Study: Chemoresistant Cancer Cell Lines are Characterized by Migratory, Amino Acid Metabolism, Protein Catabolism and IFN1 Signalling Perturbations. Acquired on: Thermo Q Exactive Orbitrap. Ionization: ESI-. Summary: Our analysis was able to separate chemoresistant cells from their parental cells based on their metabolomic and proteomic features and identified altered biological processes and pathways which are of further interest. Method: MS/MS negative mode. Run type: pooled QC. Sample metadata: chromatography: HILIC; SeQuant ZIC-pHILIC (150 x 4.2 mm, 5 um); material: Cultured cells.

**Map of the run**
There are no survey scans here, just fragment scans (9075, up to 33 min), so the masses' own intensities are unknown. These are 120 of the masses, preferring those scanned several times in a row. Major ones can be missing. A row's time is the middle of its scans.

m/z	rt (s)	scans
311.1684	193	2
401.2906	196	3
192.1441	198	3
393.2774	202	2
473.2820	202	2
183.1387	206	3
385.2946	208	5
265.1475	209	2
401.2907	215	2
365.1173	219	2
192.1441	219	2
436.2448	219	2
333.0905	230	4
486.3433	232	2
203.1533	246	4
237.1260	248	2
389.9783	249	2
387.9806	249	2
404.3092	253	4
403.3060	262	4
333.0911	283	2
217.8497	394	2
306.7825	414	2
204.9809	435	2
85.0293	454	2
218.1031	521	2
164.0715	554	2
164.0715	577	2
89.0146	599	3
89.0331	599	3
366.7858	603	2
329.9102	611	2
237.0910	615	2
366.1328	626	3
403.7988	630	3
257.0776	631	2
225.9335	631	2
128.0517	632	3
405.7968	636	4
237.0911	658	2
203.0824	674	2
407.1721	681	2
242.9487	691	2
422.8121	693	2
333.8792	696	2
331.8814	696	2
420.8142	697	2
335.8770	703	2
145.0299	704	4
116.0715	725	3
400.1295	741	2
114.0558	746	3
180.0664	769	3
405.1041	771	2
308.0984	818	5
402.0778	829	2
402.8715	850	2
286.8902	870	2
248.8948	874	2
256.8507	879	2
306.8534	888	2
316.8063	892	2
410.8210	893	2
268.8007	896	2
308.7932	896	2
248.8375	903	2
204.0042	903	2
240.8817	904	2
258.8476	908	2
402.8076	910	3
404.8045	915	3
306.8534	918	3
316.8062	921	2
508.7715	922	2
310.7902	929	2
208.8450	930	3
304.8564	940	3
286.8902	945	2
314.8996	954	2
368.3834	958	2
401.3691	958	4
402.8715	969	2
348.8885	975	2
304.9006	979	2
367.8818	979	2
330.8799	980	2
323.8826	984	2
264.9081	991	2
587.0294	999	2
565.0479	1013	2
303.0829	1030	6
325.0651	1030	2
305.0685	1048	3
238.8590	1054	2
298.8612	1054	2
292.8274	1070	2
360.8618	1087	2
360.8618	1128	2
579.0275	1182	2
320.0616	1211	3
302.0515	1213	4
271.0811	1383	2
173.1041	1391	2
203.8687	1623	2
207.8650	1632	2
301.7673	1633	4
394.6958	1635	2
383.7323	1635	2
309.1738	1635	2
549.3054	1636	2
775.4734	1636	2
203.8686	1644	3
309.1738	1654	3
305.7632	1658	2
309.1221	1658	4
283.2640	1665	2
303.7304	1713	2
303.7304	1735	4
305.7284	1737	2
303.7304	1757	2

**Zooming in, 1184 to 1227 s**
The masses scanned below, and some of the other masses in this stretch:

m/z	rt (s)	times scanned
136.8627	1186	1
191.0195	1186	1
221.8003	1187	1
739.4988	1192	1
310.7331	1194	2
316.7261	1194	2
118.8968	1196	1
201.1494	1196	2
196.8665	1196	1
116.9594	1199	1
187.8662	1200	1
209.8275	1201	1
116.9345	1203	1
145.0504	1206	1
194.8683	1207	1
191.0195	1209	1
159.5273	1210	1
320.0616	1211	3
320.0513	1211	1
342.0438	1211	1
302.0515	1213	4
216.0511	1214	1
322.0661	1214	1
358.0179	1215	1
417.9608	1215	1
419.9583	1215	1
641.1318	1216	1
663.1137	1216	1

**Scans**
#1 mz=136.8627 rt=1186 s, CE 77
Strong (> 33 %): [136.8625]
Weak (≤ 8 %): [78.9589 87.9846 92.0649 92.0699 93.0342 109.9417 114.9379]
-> Likely inorganic or metal-containing ion. Confidence 0.80.

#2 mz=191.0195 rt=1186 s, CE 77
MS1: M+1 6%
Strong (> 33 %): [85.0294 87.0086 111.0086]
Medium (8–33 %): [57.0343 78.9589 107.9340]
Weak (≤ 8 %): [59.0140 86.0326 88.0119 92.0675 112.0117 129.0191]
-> Level 2: Citric acid | C6H8O7 | [M-H]- | O=C(O)CC(O)(CC(=O)O)C(=O)O. Belongs to Organic acids and derivatives / Carboxylic acids and derivatives.
Annotated peaks:
- 57.0343 C3H5O-
- 59.0140 C2H3O2- acetate or sugar cross-ring ion
- 85.0294 C4H5O2-
- 87.0086 C3H3O3-
- 111.0086 C5H3O3- (loss of CH4O4)
- 129.0191 C5H5O4- (loss of CH2O3)

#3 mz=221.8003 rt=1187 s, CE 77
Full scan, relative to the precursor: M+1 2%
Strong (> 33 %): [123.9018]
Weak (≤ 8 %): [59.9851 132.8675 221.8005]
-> Likely inorganic or metal-containing ion. Confidence 0.80.

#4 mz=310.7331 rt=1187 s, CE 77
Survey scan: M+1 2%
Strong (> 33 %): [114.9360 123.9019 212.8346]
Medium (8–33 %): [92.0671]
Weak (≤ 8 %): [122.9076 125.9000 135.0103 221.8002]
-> Likely inorganic or metal-containing ion. Confidence 0.80.

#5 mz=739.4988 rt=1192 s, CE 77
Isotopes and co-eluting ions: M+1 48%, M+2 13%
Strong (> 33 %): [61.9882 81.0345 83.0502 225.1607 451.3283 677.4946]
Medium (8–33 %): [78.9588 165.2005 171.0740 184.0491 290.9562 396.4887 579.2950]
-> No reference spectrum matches. Formula: undetermined.

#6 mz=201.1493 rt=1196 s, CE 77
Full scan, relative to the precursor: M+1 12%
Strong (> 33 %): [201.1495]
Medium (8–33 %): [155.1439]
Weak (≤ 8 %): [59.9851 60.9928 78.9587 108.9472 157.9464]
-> Composition C11H21O3-; not identified further. Confidence 0.96.
Annotated peaks:
- 60.9928 CHO3-
- 155.1439 C10H19O- (loss of CH2O2)
- 201.1495 C11H21O3- precursor

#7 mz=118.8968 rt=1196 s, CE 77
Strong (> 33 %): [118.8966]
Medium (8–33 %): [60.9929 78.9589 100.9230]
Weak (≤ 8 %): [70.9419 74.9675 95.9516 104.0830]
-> Likely inorganic or metal-containing ion. Confidence 0.65. The spectrum may be mixed.

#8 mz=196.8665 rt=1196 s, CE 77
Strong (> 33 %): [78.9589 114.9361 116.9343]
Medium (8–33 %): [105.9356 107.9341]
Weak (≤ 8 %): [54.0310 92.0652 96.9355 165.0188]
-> Likely inorganic or metal-containing ion. Confidence 0.65.

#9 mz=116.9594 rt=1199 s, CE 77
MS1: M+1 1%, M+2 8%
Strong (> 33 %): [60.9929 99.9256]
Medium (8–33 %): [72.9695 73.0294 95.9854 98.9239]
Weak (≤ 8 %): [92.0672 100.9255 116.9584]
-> Likely inorganic or metal-containing ion. Confidence 0.80.

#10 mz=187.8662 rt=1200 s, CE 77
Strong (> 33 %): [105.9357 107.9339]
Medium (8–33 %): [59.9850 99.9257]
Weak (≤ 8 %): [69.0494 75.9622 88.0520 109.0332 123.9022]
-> Likely inorganic or metal-containing ion. Confidence 0.80.

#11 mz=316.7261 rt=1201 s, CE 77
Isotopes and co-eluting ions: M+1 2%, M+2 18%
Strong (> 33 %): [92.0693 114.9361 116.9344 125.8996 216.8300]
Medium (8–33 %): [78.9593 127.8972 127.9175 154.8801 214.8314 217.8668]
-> Likely inorganic or metal-containing ion. Confidence 0.80.

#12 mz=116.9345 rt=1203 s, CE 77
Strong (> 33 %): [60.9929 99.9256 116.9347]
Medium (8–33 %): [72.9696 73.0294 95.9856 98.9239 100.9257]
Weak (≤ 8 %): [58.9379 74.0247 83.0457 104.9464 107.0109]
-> Likely inorganic or metal-containing ion. Confidence 0.80. The spectrum may be mixed.

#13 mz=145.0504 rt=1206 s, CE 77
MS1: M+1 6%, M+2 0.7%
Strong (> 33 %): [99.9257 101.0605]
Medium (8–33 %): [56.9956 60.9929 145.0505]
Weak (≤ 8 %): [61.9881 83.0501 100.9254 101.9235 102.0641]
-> Composition C6H9O4-; not identified further. Confidence 1.00.
Annotated peaks:
- 60.9929 CHO3- (loss of C5H8O)
- 83.0501 C5H7O- (loss of CH2O3)
- 101.0605 C5H9O2- (loss of CO2)
- 145.0505 C6H9O4- precursor

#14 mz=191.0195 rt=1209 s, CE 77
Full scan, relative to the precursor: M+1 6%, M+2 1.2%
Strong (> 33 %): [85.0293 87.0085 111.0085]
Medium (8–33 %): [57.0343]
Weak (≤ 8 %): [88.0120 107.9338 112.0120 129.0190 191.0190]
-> Neutral formula C6H8O7 ([M-H]-); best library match Citric acid, SMILES O=C(O)CC(O)(CC(=O)O)C(=O)O. Compound class: Carboxylic acids and derivatives.
Annotated peaks:
- 57.0343 C3H5O-
- 85.0293 C4H5O2-
- 87.0085 C3H3O3-
- 111.0085 C5H3O3- (loss of CH4O4)
- 129.0190 C5H5O4- (loss of CH2O3)
- 191.0190 C6H7O7- precursor

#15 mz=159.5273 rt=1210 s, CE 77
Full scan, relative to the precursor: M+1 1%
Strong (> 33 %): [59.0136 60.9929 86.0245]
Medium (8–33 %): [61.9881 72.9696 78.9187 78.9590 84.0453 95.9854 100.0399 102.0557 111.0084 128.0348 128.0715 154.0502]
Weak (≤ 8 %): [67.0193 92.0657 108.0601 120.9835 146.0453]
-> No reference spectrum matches. Formula: undetermined.

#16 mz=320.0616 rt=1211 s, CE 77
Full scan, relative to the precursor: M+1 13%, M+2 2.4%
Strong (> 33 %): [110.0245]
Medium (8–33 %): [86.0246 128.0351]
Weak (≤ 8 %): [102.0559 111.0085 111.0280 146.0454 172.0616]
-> C11H14NO10-; most likely C11H15NO10 as [M-H]-. No structure assigned. Confidence 0.98. Class: Carboxylic acids and derivatives.
Candidates for C11H15NO10 [M-H]-, with the chance of each:
- O=C(O)CCC(NC(=O)CC(O)(CC(=O)O)C(=O)O)C(=O)O (0.47)
- O=C(O)CCC(NC(=O)C(O)(CC(=O)O)CC(=O)O)C(=O)O (0.30)
- not listed (0.23)
Annotated peaks:
- 86.0246 C3H4NO2-
- 110.0245 C5H4NO2-
- 111.0085 C5H3O3-
- 128.0351 C5H6NO3-

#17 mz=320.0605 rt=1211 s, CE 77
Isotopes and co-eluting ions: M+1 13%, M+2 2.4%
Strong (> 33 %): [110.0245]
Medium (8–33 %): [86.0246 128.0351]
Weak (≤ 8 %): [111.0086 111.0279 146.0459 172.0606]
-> C11H14NO10-; most likely C11H15NO10 as [M-H]-. No structure assigned. Confidence 0.98.
Candidates for C11H15NO10 [M-H]-, with the chance of each:
- O=C(O)CCC(NC(=O)CC(O)(CC(=O)O)C(=O)O)C(=O)O (0.47)
- O=C(O)CCC(NC(=O)C(O)(CC(=O)O)CC(=O)O)C(=O)O (0.30)
- not listed (0.23)
Annotated peaks:
- 86.0246 C3H4NO2-
- 110.0245 C5H4NO2-
- 111.0086 C5H3O3-
- 128.0351 C5H6NO3-
- 172.0606 C7H10NO4-

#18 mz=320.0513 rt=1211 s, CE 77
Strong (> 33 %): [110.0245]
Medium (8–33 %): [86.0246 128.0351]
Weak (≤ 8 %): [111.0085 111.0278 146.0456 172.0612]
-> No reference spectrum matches. Tentative formulas, best first: C13H10N3O7- 0.10. The spectrum may be mixed.

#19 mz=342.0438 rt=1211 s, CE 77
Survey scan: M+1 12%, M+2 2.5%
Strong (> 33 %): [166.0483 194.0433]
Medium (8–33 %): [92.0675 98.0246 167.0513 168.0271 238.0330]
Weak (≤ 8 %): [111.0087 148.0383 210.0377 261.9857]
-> Elutes with scan 16, and together they fit one molecule, C11H15NO10, as [M-H]- there and [M+Na-2H]- here. That would make the ion C11H13NNaO10-.
Annotated peaks:
- 98.0246 C4H4NO2-
- 111.0087 C5H3O3-
- 148.0383 C6H7NNaO2-
- 166.0483 C6H9NNaO3-
- 168.0271 C5H7NNaO4-
- 194.0433 C7H9NNaO4-
- 210.0377 C7H9NNaO5-
- 238.0330 C8H9NNaO6-

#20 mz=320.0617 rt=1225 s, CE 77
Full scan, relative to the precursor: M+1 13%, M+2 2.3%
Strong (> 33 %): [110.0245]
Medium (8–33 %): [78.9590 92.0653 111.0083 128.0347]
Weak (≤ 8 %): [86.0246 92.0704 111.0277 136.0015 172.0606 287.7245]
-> C11H14NO10-; most likely C11H15NO10 as [M-H]-. No structure assigned. Confidence 0.95.
Candidates for C11H15NO10 [M-H]-, with the chance of each:
- O=C(O)CCC(NC(=O)CC(O)(CC(=O)O)C(=O)O)C(=O)O (0.47)
- O=C(O)CCC(NC(=O)C(O)(CC(=O)O)CC(=O)O)C(=O)O (0.30)
- not listed (0.23)
Annotated peaks:
- 86.0246 C3H4NO2-
- 110.0245 C5H4NO2-
- 111.0083 C5H3O3-
- 128.0347 C5H6NO3-
- 172.0606 C7H10NO4-

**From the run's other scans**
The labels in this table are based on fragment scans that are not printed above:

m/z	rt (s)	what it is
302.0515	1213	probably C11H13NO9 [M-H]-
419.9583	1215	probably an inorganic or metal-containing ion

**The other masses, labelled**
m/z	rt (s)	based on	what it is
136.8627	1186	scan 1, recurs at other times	probably an inorganic or metal-containing ion (perhaps background, or a peak's tail)
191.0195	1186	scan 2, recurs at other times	putatively Citric acid, C6H8O7 [M-H]- (perhaps background, or a peak's tail)
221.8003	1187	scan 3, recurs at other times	probably an inorganic or metal-containing ion (perhaps background, or a peak's tail)
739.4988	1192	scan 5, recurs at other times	not assigned (perhaps background, or a peak's tail)
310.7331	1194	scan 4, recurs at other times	probably an inorganic or metal-containing ion (perhaps background, or a peak's tail)
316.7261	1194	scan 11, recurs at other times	probably an inorganic or metal-containing ion (perhaps background, or a peak's tail)
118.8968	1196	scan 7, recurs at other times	probably an inorganic or metal-containing ion (perhaps background, or a peak's tail)
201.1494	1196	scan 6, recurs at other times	C11H21O3- (perhaps background, or a peak's tail)
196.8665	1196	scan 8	probably an inorganic or metal-containing ion
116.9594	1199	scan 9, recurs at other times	probably an inorganic or metal-containing ion (perhaps background, or a peak's tail)
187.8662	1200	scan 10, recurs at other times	probably an inorganic or metal-containing ion (perhaps background, or a peak's tail)
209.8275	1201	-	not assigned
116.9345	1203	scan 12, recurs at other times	probably an inorganic or metal-containing ion (perhaps background, or a peak's tail)
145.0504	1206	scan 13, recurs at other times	C6H9O4- (perhaps background, or a peak's tail)
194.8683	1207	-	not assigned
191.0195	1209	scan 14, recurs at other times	putatively Citric acid, C6H8O7 [M-H]- (perhaps background, or a peak's tail)
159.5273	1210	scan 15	not assigned
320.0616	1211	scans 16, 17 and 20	probably C11H15NO10 [M-H]-
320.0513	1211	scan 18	not assigned
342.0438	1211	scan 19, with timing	probably [M+Na-2H]- of the molecule that gives 320.0616 (C11H15NO10)
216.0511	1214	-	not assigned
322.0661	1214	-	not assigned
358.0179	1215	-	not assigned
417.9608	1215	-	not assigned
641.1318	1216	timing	probably [2M-H]- of the molecule that gives 320.0616 (C11H15NO10)
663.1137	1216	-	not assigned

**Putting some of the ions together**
- At 1211 s, 3 masses probably come from one molecule, C11H15NO10: 320.0616 [M-H]-, 342.0438 [M+Na-2H]- and 641.1318 [2M-H]-.